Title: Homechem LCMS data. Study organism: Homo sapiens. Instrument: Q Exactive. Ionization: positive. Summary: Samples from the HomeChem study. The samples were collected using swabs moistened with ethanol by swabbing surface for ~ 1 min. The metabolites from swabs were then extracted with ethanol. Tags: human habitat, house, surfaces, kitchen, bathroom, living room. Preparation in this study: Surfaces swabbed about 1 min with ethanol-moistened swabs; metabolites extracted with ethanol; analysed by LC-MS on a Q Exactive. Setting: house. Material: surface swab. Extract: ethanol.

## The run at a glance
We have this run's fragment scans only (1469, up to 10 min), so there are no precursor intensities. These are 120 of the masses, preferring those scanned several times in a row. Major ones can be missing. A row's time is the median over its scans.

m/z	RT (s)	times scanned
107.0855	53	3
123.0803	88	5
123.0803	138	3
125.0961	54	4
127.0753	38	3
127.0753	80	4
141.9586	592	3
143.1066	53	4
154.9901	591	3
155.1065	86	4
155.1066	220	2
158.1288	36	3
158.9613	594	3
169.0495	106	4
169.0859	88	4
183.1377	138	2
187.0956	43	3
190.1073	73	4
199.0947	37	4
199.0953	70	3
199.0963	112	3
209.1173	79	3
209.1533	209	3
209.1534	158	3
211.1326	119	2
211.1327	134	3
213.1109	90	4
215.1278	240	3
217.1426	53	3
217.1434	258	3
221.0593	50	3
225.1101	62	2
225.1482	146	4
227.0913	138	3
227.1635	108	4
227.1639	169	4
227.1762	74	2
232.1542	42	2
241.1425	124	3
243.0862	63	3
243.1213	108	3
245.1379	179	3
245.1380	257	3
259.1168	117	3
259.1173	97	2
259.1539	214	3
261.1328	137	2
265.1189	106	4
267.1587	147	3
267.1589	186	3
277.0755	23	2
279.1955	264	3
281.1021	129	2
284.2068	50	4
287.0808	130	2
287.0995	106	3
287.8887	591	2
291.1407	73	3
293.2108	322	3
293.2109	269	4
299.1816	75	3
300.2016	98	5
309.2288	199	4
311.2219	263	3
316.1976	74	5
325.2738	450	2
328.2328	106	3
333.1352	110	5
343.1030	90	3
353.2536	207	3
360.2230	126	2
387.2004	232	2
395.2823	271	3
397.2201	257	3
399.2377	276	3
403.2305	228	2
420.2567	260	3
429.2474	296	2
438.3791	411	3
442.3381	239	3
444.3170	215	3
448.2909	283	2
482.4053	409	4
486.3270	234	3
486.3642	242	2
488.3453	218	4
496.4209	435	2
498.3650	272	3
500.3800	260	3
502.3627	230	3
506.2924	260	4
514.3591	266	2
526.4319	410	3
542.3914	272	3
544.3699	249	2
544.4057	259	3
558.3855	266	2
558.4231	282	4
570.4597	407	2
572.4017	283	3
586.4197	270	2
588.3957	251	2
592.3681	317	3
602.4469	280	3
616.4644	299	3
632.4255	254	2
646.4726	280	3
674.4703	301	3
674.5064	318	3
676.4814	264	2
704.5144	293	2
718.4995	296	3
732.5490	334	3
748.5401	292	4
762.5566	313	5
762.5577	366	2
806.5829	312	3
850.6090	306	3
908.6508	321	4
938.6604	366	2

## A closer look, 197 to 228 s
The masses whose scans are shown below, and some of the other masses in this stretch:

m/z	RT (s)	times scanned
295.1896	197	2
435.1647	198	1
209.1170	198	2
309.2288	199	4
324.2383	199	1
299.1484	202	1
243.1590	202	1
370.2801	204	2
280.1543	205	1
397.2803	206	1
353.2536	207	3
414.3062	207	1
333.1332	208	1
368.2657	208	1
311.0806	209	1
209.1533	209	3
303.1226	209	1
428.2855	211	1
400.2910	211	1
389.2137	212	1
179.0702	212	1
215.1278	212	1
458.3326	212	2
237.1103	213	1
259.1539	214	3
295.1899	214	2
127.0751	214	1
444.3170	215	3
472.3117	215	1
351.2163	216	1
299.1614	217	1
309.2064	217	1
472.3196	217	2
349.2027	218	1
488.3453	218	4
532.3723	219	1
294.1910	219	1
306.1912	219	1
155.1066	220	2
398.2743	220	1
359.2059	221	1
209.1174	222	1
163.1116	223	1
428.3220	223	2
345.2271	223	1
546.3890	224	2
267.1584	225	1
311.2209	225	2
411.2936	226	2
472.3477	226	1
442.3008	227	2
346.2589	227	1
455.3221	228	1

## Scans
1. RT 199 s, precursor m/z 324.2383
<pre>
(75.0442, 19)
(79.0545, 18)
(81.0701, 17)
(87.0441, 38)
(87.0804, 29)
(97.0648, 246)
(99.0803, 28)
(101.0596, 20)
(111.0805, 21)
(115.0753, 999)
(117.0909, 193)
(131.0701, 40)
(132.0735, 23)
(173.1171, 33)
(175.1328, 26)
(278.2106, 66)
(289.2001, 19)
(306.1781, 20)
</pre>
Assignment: Ion C15H34NO6+, likely [M+NH4]+ of C15H30O6; structure open. Confidence 0.97.
Peak assignments: 131.0701 C6H11O3+; 117.0909 C6H13O2+; 115.0753 C6H11O2+; 97.0648 C6H9O+

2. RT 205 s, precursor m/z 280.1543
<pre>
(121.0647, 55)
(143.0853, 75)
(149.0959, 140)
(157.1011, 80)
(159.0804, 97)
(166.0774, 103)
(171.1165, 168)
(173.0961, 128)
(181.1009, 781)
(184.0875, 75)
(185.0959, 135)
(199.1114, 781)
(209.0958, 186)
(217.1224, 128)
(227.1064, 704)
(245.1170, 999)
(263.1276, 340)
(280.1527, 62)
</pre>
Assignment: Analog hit: Ambrosic acid | C=C(C(=O)O)C1CC2(C)C(=O)CCC23OC1CC3C | [M+NH4]+ | delta -2.0157 | -H2. Ion C15H22NO4+, neutral C15H18O4. The scaffold is a hypothesis.
Peak assignments: 280.1527 precursor; 263.1276 C15H19O4+; 245.1170 C15H17O3+; 227.1064 C15H15O2+; 217.1224 C14H17O2+; 209.0958 C15H13O+; 199.1114 C14H15O+; 185.0959 C13H13O+; 181.1009 C14H13+; 173.0961 C12H13O+; 171.1165 C13H15+; 159.0804 C11H11O+; 157.1011 C12H13+; 149.0959 C10H13O+; 143.0853 C11H11+; 121.0647 C8H9O+

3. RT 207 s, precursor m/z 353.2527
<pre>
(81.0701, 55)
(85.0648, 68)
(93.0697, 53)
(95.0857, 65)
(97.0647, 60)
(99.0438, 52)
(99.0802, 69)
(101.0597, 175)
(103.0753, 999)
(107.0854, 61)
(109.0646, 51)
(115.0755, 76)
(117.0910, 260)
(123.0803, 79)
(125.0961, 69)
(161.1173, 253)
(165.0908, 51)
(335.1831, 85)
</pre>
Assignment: Ion C17H37O7+, likely [M+H]+ of C17H36O7; structure open. Confidence 0.97.
Peak assignments: 165.0908 C10H13O2+; 161.1173 C8H17O3+; 125.0961 C8H13O+; 123.0803 C8H11O+; 117.0910 C6H13O2+; 115.0755 C6H11O2+; 109.0646 C7H9O+; 107.0854 C8H11+; 103.0753 C5H11O2+; 101.0597 C5H9O2+; 99.0802 C6H11O+; 99.0438 C5H7O2+; 97.0647 C6H9O+; 95.0857 C7H11+; 93.0697 C7H9+; 85.0648 C5H9O+; 81.0701 C6H9+

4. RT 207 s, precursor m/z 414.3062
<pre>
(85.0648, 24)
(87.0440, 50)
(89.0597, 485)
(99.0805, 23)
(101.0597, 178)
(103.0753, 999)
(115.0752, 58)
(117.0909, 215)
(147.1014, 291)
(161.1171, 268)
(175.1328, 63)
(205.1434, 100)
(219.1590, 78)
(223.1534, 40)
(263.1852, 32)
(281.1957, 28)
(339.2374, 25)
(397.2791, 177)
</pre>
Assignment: Ion C19H44NO8+, likely [M+NH4]+ of C19H40O8; structure open. Confidence 0.93. Likely class: Organooxygen compounds.
Peak assignments: 397.2791 C19H41O8+; 219.1590 C11H23O4+; 205.1434 C10H21O4+; 175.1328 C9H19O3+; 161.1171 C8H17O3+; 147.1014 C7H15O3+; 117.0909 C6H13O2+; 115.0752 C6H11O2+; 103.0753 C5H11O2+; 101.0597 C5H9O2+; 89.0597 C4H9O2+; 87.0440 C4H7O2+

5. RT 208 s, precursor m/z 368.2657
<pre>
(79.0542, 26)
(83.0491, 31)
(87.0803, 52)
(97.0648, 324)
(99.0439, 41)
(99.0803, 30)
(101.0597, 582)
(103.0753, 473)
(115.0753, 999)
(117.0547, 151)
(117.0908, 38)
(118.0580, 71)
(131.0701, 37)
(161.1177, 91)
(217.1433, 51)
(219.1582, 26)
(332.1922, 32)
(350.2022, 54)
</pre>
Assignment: Ion C17H38NO7+, likely [M+NH4]+ of C17H34O7; structure open. Confidence 0.85.
Peak assignments: 161.1177 C8H17O3+; 117.0547 C5H9O3+; 115.0753 C6H11O2+; 103.0753 C5H11O2+; 101.0597 C5H9O2+; 99.0439 C5H7O2+; 97.0648 C6H9O+; 87.0803 C5H11O+

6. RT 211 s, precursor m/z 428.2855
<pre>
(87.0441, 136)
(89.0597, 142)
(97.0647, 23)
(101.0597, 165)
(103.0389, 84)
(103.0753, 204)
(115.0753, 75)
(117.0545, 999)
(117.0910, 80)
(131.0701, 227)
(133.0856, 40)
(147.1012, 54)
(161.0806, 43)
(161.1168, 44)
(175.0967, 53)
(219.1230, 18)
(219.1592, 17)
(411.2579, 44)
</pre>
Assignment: Ion C19H42NO9+, likely [M+NH4]+ of C19H38O9; structure open. Confidence 0.98. Likely class: Carboxylic acids and derivatives.
Peak assignments: 411.2579 C19H39O9+; 175.0967 C8H15O4+; 161.1168 C8H17O3+; 161.0806 C7H13O4+; 147.1012 C7H15O3+; 133.0856 C6H13O3+; 131.0701 C6H11O3+; 117.0910 C6H13O2+; 117.0545 C5H9O3+; 115.0753 C6H11O2+; 103.0753 C5H11O2+; 103.0389 C4H7O3+; 101.0597 C5H9O2+; 89.0597 C4H9O2+; 87.0441 C4H7O2+

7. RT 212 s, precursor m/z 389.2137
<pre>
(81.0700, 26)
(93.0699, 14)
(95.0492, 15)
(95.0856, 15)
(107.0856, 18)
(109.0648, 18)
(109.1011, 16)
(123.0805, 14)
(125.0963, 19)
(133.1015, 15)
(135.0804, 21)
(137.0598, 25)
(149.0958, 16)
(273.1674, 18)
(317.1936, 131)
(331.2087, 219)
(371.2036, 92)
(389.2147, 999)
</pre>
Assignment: Ion C17H34NaO8+, likely [M+Na]+ of C17H34O8; structure open. A better scan would help confirm this. Confidence 0.80.
Peak assignments: 389.2147 precursor; 371.2036 C17H32NaO7+; 331.2087 C15H32NaO6+; 317.1936 C14H30NaO6+; 273.1674 C12H26NaO5+; 149.0958 C10H13O+; 137.0598 C8H9O2+; 135.0804 C9H11O+; 133.1015 C10H13+; 125.0963 C8H13O+; 123.0805 C8H11O+; 109.1011 C8H13+; 109.0648 C7H9O+; 107.0856 C8H11+; 95.0856 C7H11+; 95.0492 C6H7O+; 93.0699 C7H9+; 81.0700 C6H9+
Possible structures for C17H34O8 [M+Na]+ (probability): 19% CCCCOCCOCCOCCOCCOCCOCCC(=O)O; 5% CC(O)COC(C)COC(C)COC(C)COC(C)COCC(=O)O (in silico); 76% something else

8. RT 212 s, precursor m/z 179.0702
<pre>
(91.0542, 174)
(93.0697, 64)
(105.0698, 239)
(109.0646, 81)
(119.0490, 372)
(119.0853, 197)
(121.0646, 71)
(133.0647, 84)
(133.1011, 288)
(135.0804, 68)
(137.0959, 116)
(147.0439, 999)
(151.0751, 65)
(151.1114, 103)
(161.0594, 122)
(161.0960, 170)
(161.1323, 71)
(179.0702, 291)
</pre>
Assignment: [M+H]+ of C10H10O3; a weak lead is Methyl 4-hydroxycinnamate, COC(=O)C=Cc1ccc(O)cc1 or something close to it. Confidence 0.53.
Peak assignments: 179.0702 precursor; 161.0594 C10H9O2+; 151.0751 C9H11O2+; 147.0439 C9H7O2+; 135.0804 C9H11O+; 133.0647 C9H9O+; 121.0646 C8H9O+; 119.0490 C8H7O+; 109.0646 C7H9O+; 105.0698 C8H9+; 93.0697 C7H9+; 91.0542 C7H7+
Possible structures for C10H10O3 [M+H]+ (probability): 20% Methyl 4-hydroxycinnamate, COC(=O)C=Cc1ccc(O)cc1; 7% Coniferyl aldehyde, COc1cc(C=CC=O)ccc1O; 73% something else

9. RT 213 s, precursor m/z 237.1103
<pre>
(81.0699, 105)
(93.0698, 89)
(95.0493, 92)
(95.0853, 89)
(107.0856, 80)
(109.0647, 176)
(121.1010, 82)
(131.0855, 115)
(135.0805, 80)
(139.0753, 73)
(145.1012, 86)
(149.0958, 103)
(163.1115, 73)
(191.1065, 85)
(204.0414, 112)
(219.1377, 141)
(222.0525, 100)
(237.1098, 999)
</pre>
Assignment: Best ion formula, uncertain: C11H18NaO4+. This ion alone may not settle the call. Confidence 0.80.
Peak assignments: 237.1098 precursor; 163.1115 C11H15O+; 149.0958 C10H13O+; 145.1012 C11H13+; 139.0753 C8H11O2+; 135.0805 C9H11O+; 131.0855 C10H11+; 121.1010 C9H13+; 109.0647 C7H9O+; 107.0856 C8H11+; 95.0853 C7H11+; 95.0493 C6H7O+; 93.0698 C7H9+; 81.0699 C6H9+

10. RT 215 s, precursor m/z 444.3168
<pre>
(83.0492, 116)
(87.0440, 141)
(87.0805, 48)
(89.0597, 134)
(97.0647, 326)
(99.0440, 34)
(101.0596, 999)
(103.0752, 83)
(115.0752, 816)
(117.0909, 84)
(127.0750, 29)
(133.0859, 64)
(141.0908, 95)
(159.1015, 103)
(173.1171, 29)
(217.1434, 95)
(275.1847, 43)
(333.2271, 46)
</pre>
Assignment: Best ion formula, uncertain: C20H46NO9+. A better scan would help confirm this. Confidence 0.77.
Peak assignments: 333.2271 C17H33O6+; 217.1434 C11H21O4+; 159.1015 C8H15O3+; 141.0908 C8H13O2+; 133.0859 C6H13O3+; 117.0909 C6H13O2+; 115.0752 C6H11O2+; 103.0752 C5H11O2+; 101.0596 C5H9O2+; 97.0647 C6H9O+; 89.0597 C4H9O2+; 87.0805 C5H11O+; 87.0440 C4H7O2+; 83.0492 C5H7O+

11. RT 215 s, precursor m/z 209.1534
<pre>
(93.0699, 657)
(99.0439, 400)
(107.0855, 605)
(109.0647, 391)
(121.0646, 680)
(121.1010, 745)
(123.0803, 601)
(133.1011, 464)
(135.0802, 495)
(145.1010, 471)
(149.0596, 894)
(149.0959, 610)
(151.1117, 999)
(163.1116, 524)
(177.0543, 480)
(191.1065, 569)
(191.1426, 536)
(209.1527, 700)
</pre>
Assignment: Ion C13H21O2+, likely [M+H]+ of C13H20O2; structure open. Confidence 0.84.
Peak assignments: 209.1527 precursor; 191.1426 C13H19O+; 163.1116 C11H15O+; 151.1117 C10H15O+; 149.0959 C10H13O+; 145.1010 C11H13+; 135.0802 C9H11O+; 133.1011 C10H13+; 123.0803 C8H11O+; 121.1010 C9H13+; 121.0646 C8H9O+; 109.0647 C7H9O+; 107.0855 C8H11+; 99.0439 C5H7O2+; 93.0699 C7H9+

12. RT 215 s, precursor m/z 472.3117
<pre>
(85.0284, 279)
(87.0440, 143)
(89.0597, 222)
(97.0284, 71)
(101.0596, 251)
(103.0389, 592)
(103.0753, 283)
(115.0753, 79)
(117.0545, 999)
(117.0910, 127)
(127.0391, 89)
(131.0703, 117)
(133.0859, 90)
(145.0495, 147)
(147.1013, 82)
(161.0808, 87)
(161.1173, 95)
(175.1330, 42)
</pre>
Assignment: Ion C21H46NO10+, likely [M+NH4]+ of C21H42O10; structure open. Confidence 0.97. Likely class: Carboxylic acids and derivatives.
Peak assignments: 175.1330 C9H19O3+; 161.1173 C8H17O3+; 161.0808 C7H13O4+; 147.1013 C7H15O3+; 145.0495 C6H9O4+; 133.0859 C6H13O3+; 131.0703 C6H11O3+; 127.0391 C6H7O3+; 117.0910 C6H13O2+; 117.0545 C5H9O3+; 115.0753 C6H11O2+; 103.0753 C5H11O2+; 103.0389 C4H7O3+; 101.0596 C5H9O2+; 97.0284 C5H5O2+; 89.0597 C4H9O2+; 87.0440 C4H7O2+; 85.0284 C4H5O2+
Possible structures for C21H42O10 [M+NH4]+ (probability): 7% CCCCOCCOCCOCCOCCOCCOCCOCCOCC(=O)OC; 4% CCCOCCOCCOCCOCCOCCOCCOCCOCCC(=O)OC; 3% COC(=O)CCOCCOCCOCCOCCOCCOCCOCCOC(C)C; 86% something else

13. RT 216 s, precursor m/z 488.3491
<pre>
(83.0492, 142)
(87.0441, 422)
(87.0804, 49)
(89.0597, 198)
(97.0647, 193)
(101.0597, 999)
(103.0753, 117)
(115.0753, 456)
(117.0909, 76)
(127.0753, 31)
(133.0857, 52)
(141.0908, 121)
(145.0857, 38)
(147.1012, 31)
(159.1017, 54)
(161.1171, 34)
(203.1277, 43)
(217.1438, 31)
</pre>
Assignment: By mass alone: 159.1017 C8H15O3+, 141.0908 C8H13O2+, 133.0857 C6H13O3+, 117.0909 C6H13O2+, 115.0753 C6H11O2+, 103.0753 C5H11O2+, 101.0597 C5H9O2+, 97.0647 C6H9O+, 89.0597 C4H9O2+, 87.0441 C4H7O2+, 83.0492 C5H7O+. Formula candidates: C26H51NO5P+ 0.29; C28H46N3O4+ 0.09.

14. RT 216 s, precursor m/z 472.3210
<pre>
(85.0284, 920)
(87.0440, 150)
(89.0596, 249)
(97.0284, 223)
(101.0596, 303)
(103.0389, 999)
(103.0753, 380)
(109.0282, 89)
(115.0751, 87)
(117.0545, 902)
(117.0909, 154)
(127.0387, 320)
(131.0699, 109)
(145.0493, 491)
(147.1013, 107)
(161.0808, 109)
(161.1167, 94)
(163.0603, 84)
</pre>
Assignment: By mass alone: 161.0808 C7H13O4+, 147.1013 C7H15O3+, 131.0699 C6H11O3+, 127.0387 C6H7O3+, 117.0909 C6H13O2+, 117.0545 C5H9O3+, 115.0751 C6H11O2+, 109.0282 C6H5O2+, 103.0753 C5H11O2+, 103.0389 C4H7O3+, 101.0596 C5H9O2+, 97.0284 C5H5O2+, 89.0596 C4H9O2+, 87.0440 C4H7O2+, 85.0284 C4H5O2+.

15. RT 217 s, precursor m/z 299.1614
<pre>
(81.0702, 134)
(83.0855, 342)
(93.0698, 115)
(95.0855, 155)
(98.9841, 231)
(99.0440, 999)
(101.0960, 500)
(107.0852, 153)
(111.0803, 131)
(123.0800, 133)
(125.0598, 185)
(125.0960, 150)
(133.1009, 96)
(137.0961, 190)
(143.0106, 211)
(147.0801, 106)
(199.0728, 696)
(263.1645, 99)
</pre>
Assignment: [M+H]+ of C12H27O6P; probably Bis(2-butoxyethyl) hydrogen phosphate, CCCCOCCOP(=O)(O)OCCOCCCC or a near isomer. Confidence 0.78. Likely class: Organic phosphoric acids and derivatives.
Peak assignments: 199.0728 C6H16O5P+; 147.0801 C10H11O+; 143.0106 C2H8O5P+; 137.0961 C9H13O+; 133.1009 C10H13+; 125.0960 C8H13O+; 125.0598 C7H9O2+; 123.0800 C8H11O+; 111.0803 C7H11O+; 107.0852 C8H11+; 101.0960 C6H13O+; 99.0440 C5H7O2+; 98.9841 H4O4P+; 95.0855 C7H11+; 93.0698 C7H9+; 83.0855 C6H11+; 81.0702 C6H9+
Possible structures for C12H27O6P [M+H]+ (probability): 42% Bis(2-butoxyethyl) hydrogen phosphate, CCCCOCCOP(=O)(O)OCCOCCCC; 58% something else

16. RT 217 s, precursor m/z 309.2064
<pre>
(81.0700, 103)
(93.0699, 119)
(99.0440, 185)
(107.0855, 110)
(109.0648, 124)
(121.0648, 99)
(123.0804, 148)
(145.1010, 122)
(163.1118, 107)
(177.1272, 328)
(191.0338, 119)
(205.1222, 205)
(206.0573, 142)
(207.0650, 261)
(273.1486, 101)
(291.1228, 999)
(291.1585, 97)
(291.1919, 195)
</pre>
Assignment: Best ion formula, uncertain: C18H29O4+.

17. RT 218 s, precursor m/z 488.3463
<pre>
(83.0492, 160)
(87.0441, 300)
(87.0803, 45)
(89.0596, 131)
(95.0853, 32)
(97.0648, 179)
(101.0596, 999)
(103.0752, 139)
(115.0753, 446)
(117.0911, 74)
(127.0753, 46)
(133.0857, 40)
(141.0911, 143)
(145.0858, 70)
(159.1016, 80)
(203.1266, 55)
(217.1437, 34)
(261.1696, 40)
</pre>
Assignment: By mass alone: 159.1016 C8H15O3+, 145.0858 C7H13O3+, 141.0911 C8H13O2+, 117.0911 C6H13O2+, 115.0753 C6H11O2+, 103.0752 C5H11O2+, 101.0596 C5H9O2+, 97.0648 C6H9O+, 89.0596 C4H9O2+, 87.0441 C4H7O2+, 83.0492 C5H7O+.

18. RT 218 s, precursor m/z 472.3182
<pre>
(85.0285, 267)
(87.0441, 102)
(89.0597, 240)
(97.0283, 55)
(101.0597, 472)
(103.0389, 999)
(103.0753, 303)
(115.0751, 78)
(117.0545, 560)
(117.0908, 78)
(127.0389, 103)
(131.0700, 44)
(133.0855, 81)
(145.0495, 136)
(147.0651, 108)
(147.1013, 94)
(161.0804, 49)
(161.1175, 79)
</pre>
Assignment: By mass alone: 161.1175 C8H17O3+, 147.1013 C7H15O3+, 145.0495 C6H9O4+, 127.0389 C6H7O3+, 117.0908 C6H13O2+, 117.0545 C5H9O3+, 115.0751 C6H11O2+, 103.0753 C5H11O2+, 103.0389 C4H7O3+, 101.0597 C5H9O2+, 97.0283 C5H5O2+, 89.0597 C4H9O2+, 87.0441 C4H7O2+, 85.0285 C4H5O2+. Formula candidates: C25H47NO5P+ 0.30.

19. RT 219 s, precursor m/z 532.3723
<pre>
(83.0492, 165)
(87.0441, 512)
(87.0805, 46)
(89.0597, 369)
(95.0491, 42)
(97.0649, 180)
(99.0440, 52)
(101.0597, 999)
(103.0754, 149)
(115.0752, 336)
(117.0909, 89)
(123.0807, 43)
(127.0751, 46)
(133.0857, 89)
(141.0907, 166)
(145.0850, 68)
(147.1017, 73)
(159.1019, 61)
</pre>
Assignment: By mass alone: 159.1019 C8H15O3+, 147.1017 C7H15O3+, 133.0857 C6H13O3+, 117.0909 C6H13O2+, 115.0752 C6H11O2+, 103.0754 C5H11O2+, 101.0597 C5H9O2+, 99.0440 C5H7O2+, 97.0649 C6H9O+, 89.0597 C4H9O2+, 87.0441 C4H7O2+, 83.0492 C5H7O+.

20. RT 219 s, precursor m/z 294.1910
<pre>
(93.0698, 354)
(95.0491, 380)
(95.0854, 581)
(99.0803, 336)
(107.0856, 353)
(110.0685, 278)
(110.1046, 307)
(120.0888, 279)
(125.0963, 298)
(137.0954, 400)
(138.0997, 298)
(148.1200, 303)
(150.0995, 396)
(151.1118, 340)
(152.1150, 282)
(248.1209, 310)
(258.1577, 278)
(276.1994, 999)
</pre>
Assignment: Best ion formula, uncertain: C13H28NO6+. A better scan would help confirm this.

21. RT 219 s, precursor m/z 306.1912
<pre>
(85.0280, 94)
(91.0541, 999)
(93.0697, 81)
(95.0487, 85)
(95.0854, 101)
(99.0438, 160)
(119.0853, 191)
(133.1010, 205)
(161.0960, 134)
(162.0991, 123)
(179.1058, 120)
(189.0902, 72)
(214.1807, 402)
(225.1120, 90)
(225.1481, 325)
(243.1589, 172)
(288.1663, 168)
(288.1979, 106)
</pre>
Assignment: Best ion formula, uncertain: C14H28NO6+. This ion alone may not settle the call. Confidence 0.60.
Peak assignments: 243.1589 C13H23O4+; 225.1481 C13H21O3+; 225.1120 C12H17O4+; 214.1807 C12H24NO2+; 189.0902 C12H13O2+; 179.1058 C11H15O2+; 161.0960 C11H13O+; 133.1010 C10H13+; 119.0853 C9H11+; 99.0438 C5H7O2+; 95.0854 C7H11+; 95.0487 C6H7O+; 93.0697 C7H9+; 91.0541 C7H7+; 85.0280 C4H5O2+

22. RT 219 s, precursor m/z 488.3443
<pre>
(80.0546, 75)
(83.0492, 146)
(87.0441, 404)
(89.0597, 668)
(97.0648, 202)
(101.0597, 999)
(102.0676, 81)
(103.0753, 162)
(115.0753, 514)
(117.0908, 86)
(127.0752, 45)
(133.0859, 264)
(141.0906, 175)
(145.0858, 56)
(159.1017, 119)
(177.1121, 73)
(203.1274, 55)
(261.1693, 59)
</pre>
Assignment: By mass alone: 159.1017 C8H15O3+, 145.0858 C7H13O3+, 133.0859 C6H13O3+, 117.0908 C6H13O2+, 115.0753 C6H11O2+, 103.0753 C5H11O2+, 101.0597 C5H9O2+, 97.0648 C6H9O+, 89.0597 C4H9O2+, 87.0441 C4H7O2+, 83.0492 C5H7O+.

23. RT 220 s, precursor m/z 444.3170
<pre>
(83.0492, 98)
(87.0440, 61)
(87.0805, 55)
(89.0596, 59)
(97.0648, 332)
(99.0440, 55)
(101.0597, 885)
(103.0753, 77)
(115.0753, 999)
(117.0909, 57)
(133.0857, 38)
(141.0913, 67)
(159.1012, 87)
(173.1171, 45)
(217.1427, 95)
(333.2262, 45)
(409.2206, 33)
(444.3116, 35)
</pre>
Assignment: Best ion formula, uncertain: C20H46NO9+. This spectrum alone may not be enough to confirm it. Confidence 0.55.
Peak assignments: 444.3116 precursor; 333.2262 C17H33O6+; 217.1427 C11H21O4+; 173.1171 C9H17O3+; 159.1012 C8H15O3+; 141.0913 C8H13O2+; 117.0909 C6H13O2+; 115.0753 C6H11O2+; 103.0753 C5H11O2+; 101.0597 C5H9O2+; 99.0440 C5H7O2+; 97.0648 C6H9O+; 89.0596 C4H9O2+; 87.0805 C5H11O+; 87.0440 C4H7O2+; 83.0492 C5H7O+

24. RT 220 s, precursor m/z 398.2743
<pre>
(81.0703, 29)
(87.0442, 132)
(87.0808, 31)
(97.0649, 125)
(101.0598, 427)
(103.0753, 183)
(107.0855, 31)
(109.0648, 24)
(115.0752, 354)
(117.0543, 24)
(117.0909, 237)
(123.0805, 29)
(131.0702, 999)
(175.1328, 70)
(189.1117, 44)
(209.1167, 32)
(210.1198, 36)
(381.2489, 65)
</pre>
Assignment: Ion C18H40NO8+, likely [M+NH4]+ of C18H36O8; structure open. Confidence 0.95.
Peak assignments: 381.2489 C18H37O8+; 189.1117 C9H17O4+; 175.1328 C9H19O3+; 131.0702 C6H11O3+; 117.0909 C6H13O2+; 115.0752 C6H11O2+; 103.0753 C5H11O2+; 101.0598 C5H9O2+; 97.0649 C6H9O+; 87.0442 C4H7O2+

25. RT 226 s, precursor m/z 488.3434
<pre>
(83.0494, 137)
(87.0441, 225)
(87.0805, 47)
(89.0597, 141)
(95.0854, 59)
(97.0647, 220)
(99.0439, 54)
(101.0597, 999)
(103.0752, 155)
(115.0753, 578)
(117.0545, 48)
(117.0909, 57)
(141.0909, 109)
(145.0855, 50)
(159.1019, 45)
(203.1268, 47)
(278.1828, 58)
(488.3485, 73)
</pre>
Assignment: By mass alone: 141.0909 C8H13O2+, 117.0909 C6H13O2+, 115.0753 C6H11O2+, 103.0752 C5H11O2+, 101.0597 C5H9O2+, 99.0439 C5H7O2+, 97.0647 C6H9O+, 95.0854 C7H11+, 89.0597 C4H9O2+, 87.0441 C4H7O2+, 83.0494 C5H7O+.

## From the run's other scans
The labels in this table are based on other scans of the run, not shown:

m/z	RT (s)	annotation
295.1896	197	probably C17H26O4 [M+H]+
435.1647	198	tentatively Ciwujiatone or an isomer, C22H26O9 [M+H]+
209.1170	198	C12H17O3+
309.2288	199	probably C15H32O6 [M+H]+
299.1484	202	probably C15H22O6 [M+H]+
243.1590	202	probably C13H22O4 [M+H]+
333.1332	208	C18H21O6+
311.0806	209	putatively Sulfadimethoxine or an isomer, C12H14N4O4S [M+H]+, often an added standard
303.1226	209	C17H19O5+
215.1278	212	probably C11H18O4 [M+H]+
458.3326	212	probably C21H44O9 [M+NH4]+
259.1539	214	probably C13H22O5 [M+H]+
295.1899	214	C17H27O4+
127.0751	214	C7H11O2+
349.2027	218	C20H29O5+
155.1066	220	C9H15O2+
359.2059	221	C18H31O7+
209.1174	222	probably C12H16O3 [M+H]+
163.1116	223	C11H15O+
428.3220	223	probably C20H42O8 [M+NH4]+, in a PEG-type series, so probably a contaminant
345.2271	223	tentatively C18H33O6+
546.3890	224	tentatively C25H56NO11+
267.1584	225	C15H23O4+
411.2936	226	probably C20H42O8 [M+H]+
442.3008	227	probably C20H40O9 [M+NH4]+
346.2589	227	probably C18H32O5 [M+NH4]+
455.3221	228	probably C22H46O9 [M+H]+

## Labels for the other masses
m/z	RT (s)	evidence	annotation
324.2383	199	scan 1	probably C15H30O6 [M+NH4]+
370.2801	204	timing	probably [M+NH4]+ of the molecule that gives 353.2536 (C17H36O7)
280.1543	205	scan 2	probably C15H18O4 [M+NH4]+
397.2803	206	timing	probably [M+H]+ of the molecule that gives 414.3062 (C19H40O8)
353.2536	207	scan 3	probably C17H36O7 [M+H]+
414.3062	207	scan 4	probably C19H40O8 [M+NH4]+
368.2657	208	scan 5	probably C17H34O7 [M+NH4]+
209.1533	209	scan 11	probably C13H20O2 [M+H]+
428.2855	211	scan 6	probably C19H38O9 [M+NH4]+
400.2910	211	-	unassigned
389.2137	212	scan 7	probably C17H34O8 [M+Na]+
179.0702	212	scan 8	tentatively Methyl 4-hydroxycinnamate or an isomer, C10H10O3 [M+H]+
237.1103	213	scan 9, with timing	probably [M+Na]+ of the molecule that gives 215.1278 (C11H18O4)
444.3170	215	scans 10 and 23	tentatively C20H46NO9+
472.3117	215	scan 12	probably C21H42O10 [M+NH4]+
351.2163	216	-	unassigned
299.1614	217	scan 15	likely Bis(2-butoxyethyl) hydrogen phosphate or an isomer, C12H27O6P [M+H]+, usually a lab contaminant
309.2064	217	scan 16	tentatively C18H29O4+
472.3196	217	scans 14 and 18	unassigned
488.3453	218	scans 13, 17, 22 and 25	unassigned
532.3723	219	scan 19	unassigned
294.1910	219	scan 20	tentatively C13H28NO6+
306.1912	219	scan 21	tentatively C14H28NO6+
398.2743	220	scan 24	probably C18H36O8 [M+NH4]+
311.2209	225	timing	probably [M+H-H2O]+ of the molecule that gives 346.2589 (C18H32O5)
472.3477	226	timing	probably [M+NH4]+ of the molecule that gives 455.3221 (C22H46O9)

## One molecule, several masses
- At 207 s, 2 masses probably come from one molecule, C17H36O7: 353.2536 [M+H]+ and 370.2801 [M+NH4]+.
- At 207 s, 2 masses probably come from one molecule, C19H40O8: 414.3062 [M+NH4]+ and 397.2803 [M+H]+.
- At 212 s, 2 masses probably come from one molecule, C11H18O4: 215.1278 [M+H]+ and 237.1103 [M+Na]+.
- At 227 s, 2 masses probably come from one molecule, C18H32O5: 346.2589 [M+NH4]+ and 311.2209 [M+H-H2O]+.
- At 228 s, 2 masses probably come from one molecule, C22H46O9: 455.3221 [M+H]+ and 472.3477 [M+NH4]+.